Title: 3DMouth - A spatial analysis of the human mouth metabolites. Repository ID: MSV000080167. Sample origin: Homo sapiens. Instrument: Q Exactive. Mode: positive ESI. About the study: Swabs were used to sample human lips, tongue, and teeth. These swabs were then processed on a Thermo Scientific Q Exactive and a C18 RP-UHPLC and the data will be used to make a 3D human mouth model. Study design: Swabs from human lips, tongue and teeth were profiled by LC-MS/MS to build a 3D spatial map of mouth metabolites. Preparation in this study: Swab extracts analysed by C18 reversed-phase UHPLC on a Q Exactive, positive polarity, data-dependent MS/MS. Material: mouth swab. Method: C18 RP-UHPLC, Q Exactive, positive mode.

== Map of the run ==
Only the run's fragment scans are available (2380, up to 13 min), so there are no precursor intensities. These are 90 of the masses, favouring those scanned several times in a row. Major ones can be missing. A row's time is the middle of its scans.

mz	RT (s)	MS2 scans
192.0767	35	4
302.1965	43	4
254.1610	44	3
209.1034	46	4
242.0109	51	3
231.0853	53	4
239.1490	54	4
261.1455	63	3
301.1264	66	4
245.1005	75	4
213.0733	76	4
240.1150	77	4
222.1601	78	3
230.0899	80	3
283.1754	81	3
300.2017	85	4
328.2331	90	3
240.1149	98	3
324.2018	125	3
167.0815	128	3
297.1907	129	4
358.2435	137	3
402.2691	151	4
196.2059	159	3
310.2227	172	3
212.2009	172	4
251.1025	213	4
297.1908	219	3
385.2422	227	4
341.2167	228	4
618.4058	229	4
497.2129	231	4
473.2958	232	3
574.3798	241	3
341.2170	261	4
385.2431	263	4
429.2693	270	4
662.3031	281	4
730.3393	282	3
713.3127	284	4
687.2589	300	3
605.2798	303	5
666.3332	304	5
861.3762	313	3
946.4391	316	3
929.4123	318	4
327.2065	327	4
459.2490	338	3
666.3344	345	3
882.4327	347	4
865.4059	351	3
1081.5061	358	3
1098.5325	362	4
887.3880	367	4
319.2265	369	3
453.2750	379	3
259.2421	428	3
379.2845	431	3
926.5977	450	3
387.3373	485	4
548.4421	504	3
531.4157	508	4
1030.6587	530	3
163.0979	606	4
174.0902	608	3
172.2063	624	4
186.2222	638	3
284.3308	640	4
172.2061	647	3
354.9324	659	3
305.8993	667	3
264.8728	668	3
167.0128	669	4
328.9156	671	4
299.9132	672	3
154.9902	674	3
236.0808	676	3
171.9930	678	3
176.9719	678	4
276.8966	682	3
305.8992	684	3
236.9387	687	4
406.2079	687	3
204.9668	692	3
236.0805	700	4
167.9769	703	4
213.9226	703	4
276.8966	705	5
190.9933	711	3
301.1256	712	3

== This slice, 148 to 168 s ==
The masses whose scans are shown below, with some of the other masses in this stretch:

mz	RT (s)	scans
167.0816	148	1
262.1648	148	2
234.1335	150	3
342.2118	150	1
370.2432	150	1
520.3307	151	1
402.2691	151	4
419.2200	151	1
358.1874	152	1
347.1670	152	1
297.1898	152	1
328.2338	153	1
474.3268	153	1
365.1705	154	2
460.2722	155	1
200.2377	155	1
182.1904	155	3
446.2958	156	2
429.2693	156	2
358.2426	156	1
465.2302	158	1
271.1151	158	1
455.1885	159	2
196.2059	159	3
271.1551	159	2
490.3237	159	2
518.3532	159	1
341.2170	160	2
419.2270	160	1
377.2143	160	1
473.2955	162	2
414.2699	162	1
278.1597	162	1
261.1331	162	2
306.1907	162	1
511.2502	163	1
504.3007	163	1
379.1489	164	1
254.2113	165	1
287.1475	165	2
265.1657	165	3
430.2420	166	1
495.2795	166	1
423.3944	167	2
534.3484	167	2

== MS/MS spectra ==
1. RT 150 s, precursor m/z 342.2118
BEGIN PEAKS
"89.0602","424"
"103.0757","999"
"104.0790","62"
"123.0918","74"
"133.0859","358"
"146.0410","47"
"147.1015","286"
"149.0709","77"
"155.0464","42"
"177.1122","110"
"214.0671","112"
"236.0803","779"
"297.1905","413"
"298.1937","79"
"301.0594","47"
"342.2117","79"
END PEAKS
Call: Mass differences fit CH3NO to 297.1905. Likely formula C14H28O8 ([M+NH4]+, ion C14H32NO8+). This scan alone may not settle the call. Estimated probability 0.72.
Candidates for C14H28O8 [M+NH4]+, with the chance of each:
COCCOCCOCCOCCOCCOCCOC=O, p=24%
something else, p=76%

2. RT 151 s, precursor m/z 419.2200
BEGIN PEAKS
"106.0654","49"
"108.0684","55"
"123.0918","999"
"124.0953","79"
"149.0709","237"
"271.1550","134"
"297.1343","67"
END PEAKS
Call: Assigned ions: 149.0709 C8H9N2O+, 123.0918 C7H11N2+. [M+H]+ of C23H26N6O2; a weak lead is Cc1ccc(NC(=O)NC(C)c2ccccn2)cc1NC(=O)NC(C)c1ccccn1 or something close to it. Estimated probability 0.51.

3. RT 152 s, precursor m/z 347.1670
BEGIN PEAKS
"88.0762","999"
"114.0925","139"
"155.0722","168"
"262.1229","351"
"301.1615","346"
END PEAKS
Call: Appears at about the same time as scan 1, and the two masses fit one molecule, C14H28O8, as [M+NH4]+ there and [M+Na]+ here. Without that clue: Mass differences fit CH2O2 to 301.1615. By mass alone: 88.0762 C4H10NO+.

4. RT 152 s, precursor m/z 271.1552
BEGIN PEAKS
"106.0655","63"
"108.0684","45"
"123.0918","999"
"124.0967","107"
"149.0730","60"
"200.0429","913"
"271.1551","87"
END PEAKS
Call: Ion formula probably C15H19N4O+. This scan alone may not settle the call.

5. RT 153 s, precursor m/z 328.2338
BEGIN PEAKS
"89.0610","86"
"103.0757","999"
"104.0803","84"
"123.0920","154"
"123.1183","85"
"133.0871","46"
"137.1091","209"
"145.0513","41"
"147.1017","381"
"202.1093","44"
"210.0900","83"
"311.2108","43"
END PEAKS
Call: Fragment formulas: 147.1017 C7H15O3+, 123.1183 C9H15+, 103.0757 C5H11O2+, 89.0610 C4H9O2+. [M+NH4]+ of C14H30O7; best candidate, uncertain: COCCOCCOCCOCCOCCOCCOC. Estimated probability 0.69.
Candidates for C14H30O7 [M+NH4]+, with the chance of each:
COCCOCCOCCOCCOCCOCCOC, p=69%
something else, p=31%

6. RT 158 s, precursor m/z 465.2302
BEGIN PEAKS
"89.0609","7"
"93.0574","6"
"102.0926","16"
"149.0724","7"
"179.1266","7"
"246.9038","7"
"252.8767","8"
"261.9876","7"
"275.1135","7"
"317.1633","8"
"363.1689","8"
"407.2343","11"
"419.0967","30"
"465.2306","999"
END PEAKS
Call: Composition C19H38NaO11+; not identified further. Another ion of the same compound would help confirm this.

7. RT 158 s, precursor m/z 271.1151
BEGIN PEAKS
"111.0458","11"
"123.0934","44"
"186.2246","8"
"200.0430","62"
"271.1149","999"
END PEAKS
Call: Composition C11H20NaO6+; not identified further. Another ion of the same compound would help confirm this.

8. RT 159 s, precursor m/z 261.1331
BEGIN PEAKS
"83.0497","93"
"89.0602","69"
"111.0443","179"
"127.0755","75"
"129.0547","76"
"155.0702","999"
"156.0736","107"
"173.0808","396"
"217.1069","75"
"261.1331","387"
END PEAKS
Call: Probably not a sample metabolite as such: magnesium adduct ion, MgC12H19N3O2+. Estimated probability 0.65.

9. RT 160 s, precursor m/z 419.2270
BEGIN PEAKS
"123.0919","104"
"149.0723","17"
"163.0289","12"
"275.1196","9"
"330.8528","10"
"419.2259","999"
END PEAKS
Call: Composition C18H36NaO9+; not identified further. Another ion of the same compound would help confirm this.

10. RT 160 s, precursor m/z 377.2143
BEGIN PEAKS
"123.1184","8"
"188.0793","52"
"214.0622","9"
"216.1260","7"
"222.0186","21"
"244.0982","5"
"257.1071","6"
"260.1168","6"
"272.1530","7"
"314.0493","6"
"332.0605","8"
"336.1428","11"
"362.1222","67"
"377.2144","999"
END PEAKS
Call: Composition C16H34NaO8+; not identified further. Another ion of the same compound would help confirm this.

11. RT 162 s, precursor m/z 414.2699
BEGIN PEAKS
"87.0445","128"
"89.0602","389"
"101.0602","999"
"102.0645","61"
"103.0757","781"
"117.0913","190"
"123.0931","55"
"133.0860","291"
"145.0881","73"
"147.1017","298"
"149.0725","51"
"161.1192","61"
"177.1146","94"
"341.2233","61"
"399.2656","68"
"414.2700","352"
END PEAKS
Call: Likely formula C18H36O9 ([M+NH4]+, ion C18H40NO9+). This scan alone may not settle the call. Estimated probability 0.87.
Candidates for C18H36O9 [M+NH4]+, with the chance of each:
CCOC(=O)CCOCCOCCOCCOCCOCCOCCOC, p=31%
COCCOCCOCCOCCOCCOCCOCCOCCC=O, p=12%
COCCOCCOCCOCCOCCOCCOCCCC(=O)OC (in silico), p=3%
something else, p=54%

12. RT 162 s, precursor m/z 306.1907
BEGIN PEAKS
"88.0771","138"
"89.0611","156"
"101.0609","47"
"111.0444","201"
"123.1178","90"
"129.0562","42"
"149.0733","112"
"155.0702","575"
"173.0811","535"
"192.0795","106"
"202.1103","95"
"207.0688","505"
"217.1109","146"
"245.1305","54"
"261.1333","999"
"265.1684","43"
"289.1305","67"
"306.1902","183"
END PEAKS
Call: Mass differences fit C2H7N to 261.1333. Ion formula probably C14H28NO6+. This scan alone may not settle the call. Estimated probability 0.64.

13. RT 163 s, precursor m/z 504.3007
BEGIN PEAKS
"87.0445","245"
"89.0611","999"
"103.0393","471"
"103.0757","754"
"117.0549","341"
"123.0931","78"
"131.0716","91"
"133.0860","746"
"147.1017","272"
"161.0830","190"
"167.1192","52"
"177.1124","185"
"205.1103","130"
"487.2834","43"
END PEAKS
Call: Assigned product ions: 117.0549 C5H9O3+, 103.0757 C5H11O2+, 103.0393 C4H7O3+, 89.0611 C4H9O2+. Likely formula C21H42O12 ([M+NH4]+, ion C21H46NO12+). Estimated probability 0.72. Likely class: Carboxylic acids and derivatives.
Candidates for C21H42O12 [M+NH4]+, with the chance of each:
COC(=O)COCCOCCOCCOCCOCCOCCOCCOCCOCCO, p=21%
something else, p=79%

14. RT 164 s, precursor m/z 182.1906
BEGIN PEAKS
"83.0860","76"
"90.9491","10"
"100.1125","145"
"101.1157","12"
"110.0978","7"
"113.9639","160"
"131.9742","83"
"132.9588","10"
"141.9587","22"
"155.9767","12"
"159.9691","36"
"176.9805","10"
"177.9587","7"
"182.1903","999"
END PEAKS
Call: Assigned ions: 110.0978 C7H12N+, 100.1125 C6H14N+, 83.0860 C6H11+. Composition C12H24N+; not identified further.

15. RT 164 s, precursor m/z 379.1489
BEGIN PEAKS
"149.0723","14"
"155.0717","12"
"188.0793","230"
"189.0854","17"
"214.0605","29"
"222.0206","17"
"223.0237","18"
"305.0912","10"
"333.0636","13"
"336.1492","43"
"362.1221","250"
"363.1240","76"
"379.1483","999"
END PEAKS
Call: Mass differences fit NH3 to 362.1221. Ion formula probably C17H20N6NaO3+. Estimated probability 0.61.

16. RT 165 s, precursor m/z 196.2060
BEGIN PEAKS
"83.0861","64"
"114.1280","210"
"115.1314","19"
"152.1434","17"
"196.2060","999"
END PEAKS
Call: Fragments: 152.1434 C10H18N+, 114.1280 C7H16N+, 83.0861 C6H11+. Likely N,N-Dicyclohexylmethylamine, CN(C1CCCCC1)C1CCCCC1 (C13H25N, [M+H]+). Estimated probability 0.88. Likely class: Organonitrogen compounds.
Candidates for C13H25N [M+H]+, with the chance of each:
N,N-Dicyclohexylmethylamine, CN(C1CCCCC1)C1CCCCC1, p=88%
N-hept-6-enylcyclohexanamine, C=CCCCCCNC1CCCCC1, p=5%
something else, p=7%

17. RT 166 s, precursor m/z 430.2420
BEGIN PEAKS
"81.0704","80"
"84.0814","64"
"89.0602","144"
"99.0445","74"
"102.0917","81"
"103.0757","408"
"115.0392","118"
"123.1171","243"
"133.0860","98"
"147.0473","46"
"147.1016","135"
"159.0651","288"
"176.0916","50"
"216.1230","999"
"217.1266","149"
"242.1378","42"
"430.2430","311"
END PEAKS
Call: Fragment formulas: 216.1230 C10H18NO4+, 103.0757 C5H11O2+. [M+H]+ of C21H35NO8; a weak lead is COC(=O)CCC(=O)OCCN1C(C)(C)CC(OC(=O)CCC(=O)OC)CC1(C)C or something close to it. Estimated probability 0.50.
Candidates for C21H35NO8 [M+H]+, with the chance of each:
COC(=O)CCC(=O)OCCN1C(C)(C)CC(OC(=O)CCC(=O)OC)CC1(C)C, p=11%
CC1(C)CC(OC(=O)CCCC(=O)O)CC(C)(C)N1CCOC(=O)CCCC(=O)O (in silico), p=3%
something else, p=86%

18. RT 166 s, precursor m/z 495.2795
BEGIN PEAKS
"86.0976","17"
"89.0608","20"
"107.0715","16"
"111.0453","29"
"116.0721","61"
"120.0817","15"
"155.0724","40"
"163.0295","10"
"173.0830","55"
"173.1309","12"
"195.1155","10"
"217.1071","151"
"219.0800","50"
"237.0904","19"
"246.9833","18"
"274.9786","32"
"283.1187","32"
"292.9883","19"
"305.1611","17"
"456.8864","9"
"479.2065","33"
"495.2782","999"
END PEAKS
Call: By mass alone: 116.0721 C5H10NO2+, 89.0608 C4H9O2+, 86.0976 C5H12N+.

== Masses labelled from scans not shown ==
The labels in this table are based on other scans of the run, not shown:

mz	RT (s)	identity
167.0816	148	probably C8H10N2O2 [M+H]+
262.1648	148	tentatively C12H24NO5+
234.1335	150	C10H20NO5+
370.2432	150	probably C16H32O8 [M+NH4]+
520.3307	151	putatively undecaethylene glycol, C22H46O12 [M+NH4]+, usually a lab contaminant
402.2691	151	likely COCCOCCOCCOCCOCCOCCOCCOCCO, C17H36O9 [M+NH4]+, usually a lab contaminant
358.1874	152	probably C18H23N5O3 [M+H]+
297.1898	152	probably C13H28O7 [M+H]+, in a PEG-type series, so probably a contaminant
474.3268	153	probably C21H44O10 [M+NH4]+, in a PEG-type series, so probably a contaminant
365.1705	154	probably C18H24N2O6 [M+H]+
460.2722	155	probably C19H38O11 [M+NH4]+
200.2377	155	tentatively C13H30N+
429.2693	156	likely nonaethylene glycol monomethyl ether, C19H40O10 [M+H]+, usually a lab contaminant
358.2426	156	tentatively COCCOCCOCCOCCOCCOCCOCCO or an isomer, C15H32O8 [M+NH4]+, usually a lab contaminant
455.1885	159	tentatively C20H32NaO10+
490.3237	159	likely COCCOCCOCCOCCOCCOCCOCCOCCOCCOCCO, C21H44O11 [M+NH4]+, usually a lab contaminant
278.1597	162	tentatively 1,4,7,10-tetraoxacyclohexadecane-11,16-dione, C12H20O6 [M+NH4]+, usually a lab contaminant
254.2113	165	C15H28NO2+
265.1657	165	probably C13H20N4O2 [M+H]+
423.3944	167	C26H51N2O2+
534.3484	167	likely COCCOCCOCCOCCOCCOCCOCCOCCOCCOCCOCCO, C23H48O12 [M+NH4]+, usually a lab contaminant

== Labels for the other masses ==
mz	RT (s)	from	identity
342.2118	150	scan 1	probably C14H28O8 [M+NH4]+, in a PEG-type series, so probably a contaminant
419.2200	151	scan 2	tentatively Cc1ccc(NC(=O)NC(C)c2ccccn2)cc1NC(=O)NC(C)c1ccccn1 or an isomer, C23H26N6O2 [M+H]+
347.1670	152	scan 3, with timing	probably [M+Na]+ of the molecule that gives 342.2118 (C14H28O8), in a PEG-type series, so probably a contaminant
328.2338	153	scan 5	tentatively COCCOCCOCCOCCOCCOCCOC, C14H30O7 [M+NH4]+, usually a lab contaminant
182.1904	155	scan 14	probably C12H24N+
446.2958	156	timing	probably [M+NH4]+ of the molecule that gives 429.2693 (likely nonaethylene glycol monomethyl ether), usually a lab contaminant
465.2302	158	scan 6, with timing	probably [M+Na]+ of the molecule that gives 460.2722 (C19H38O11)
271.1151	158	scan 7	probably C11H20NaO6+
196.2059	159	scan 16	likely N,N-Dicyclohexylmethylamine, C13H25N [M+H]+, usually a lab contaminant
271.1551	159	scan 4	tentatively C15H19N4O+
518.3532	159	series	probably an ethoxylated polymer, one of a series with steps of C2H4O
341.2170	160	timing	probably [M+H]+ of the molecule that gives 358.2426 (tentatively COCCOCCOCCOCCOCCOCCOCCO or an isomer), usually a lab contaminant
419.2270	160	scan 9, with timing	probably [M+Na]+ of the molecule that gives 414.2699 (C18H36O9)
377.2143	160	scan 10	probably C16H34NaO8+
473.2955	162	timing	probably [M+H]+ of the molecule that gives 490.3237 (likely COCCOCCOCCOCCOCCOCCOCCOCCOCCOCCO), usually a lab contaminant
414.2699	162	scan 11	probably C18H36O9 [M+NH4]+
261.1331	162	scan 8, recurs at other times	probably a magnesium adduct ion (perhaps background, or a peak's tail)
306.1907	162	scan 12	tentatively C14H28NO6+
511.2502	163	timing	probably [M+K]+ of the molecule that gives 490.3237 (likely COCCOCCOCCOCCOCCOCCOCCOCCOCCOCCO), usually a lab contaminant
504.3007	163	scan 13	probably C21H42O12 [M+NH4]+
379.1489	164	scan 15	tentatively C17H20N6NaO3+
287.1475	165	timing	probably [M+Na]+ of the molecule that gives 265.1657 (C13H20N4O2)
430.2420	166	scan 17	tentatively COC(=O)CCC(=O)OCCN1C(C)(C)CC(OC(=O)CCC(=O)OC)CC1(C)C or an isomer, C21H35NO8 [M+H]+, usually a lab contaminant
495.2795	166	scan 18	not assigned

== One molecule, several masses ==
- At 150 s, 2 masses probably come from one molecule, C14H28O8, in a PEG-type series, so probably a contaminant: 342.2118 [M+NH4]+ and 347.1670 [M+Na]+.
- At 155 s, 2 masses probably come from one molecule, C19H38O11: 460.2722 [M+NH4]+ and 465.2302 [M+Na]+.
- At 156 s, 2 masses probably come from one molecule, likely nonaethylene glycol monomethyl ether (C19H40O10), usually a lab contaminant: 429.2693 [M+H]+ and 446.2958 [M+NH4]+.
- At 156 s, 2 masses probably come from one molecule, tentatively COCCOCCOCCOCCOCCOCCOCCO or an isomer (C15H32O8), usually a lab contaminant: 358.2426 [M+NH4]+ and 341.2170 [M+H]+.
- At 159 s, 3 masses probably come from one molecule, likely COCCOCCOCCOCCOCCOCCOCCOCCOCCOCCO (C21H44O11), usually a lab contaminant: 490.3237 [M+NH4]+, 473.2955 [M+H]+ and 511.2502 [M+K]+.
- At 162 s, 2 masses probably come from one molecule, C18H36O9: 414.2699 [M+NH4]+ and 419.2270 [M+Na]+.
- At 165 s, 2 masses probably come from one molecule, C13H20N4O2: 265.1657 [M+H]+ and 287.1475 [M+Na]+.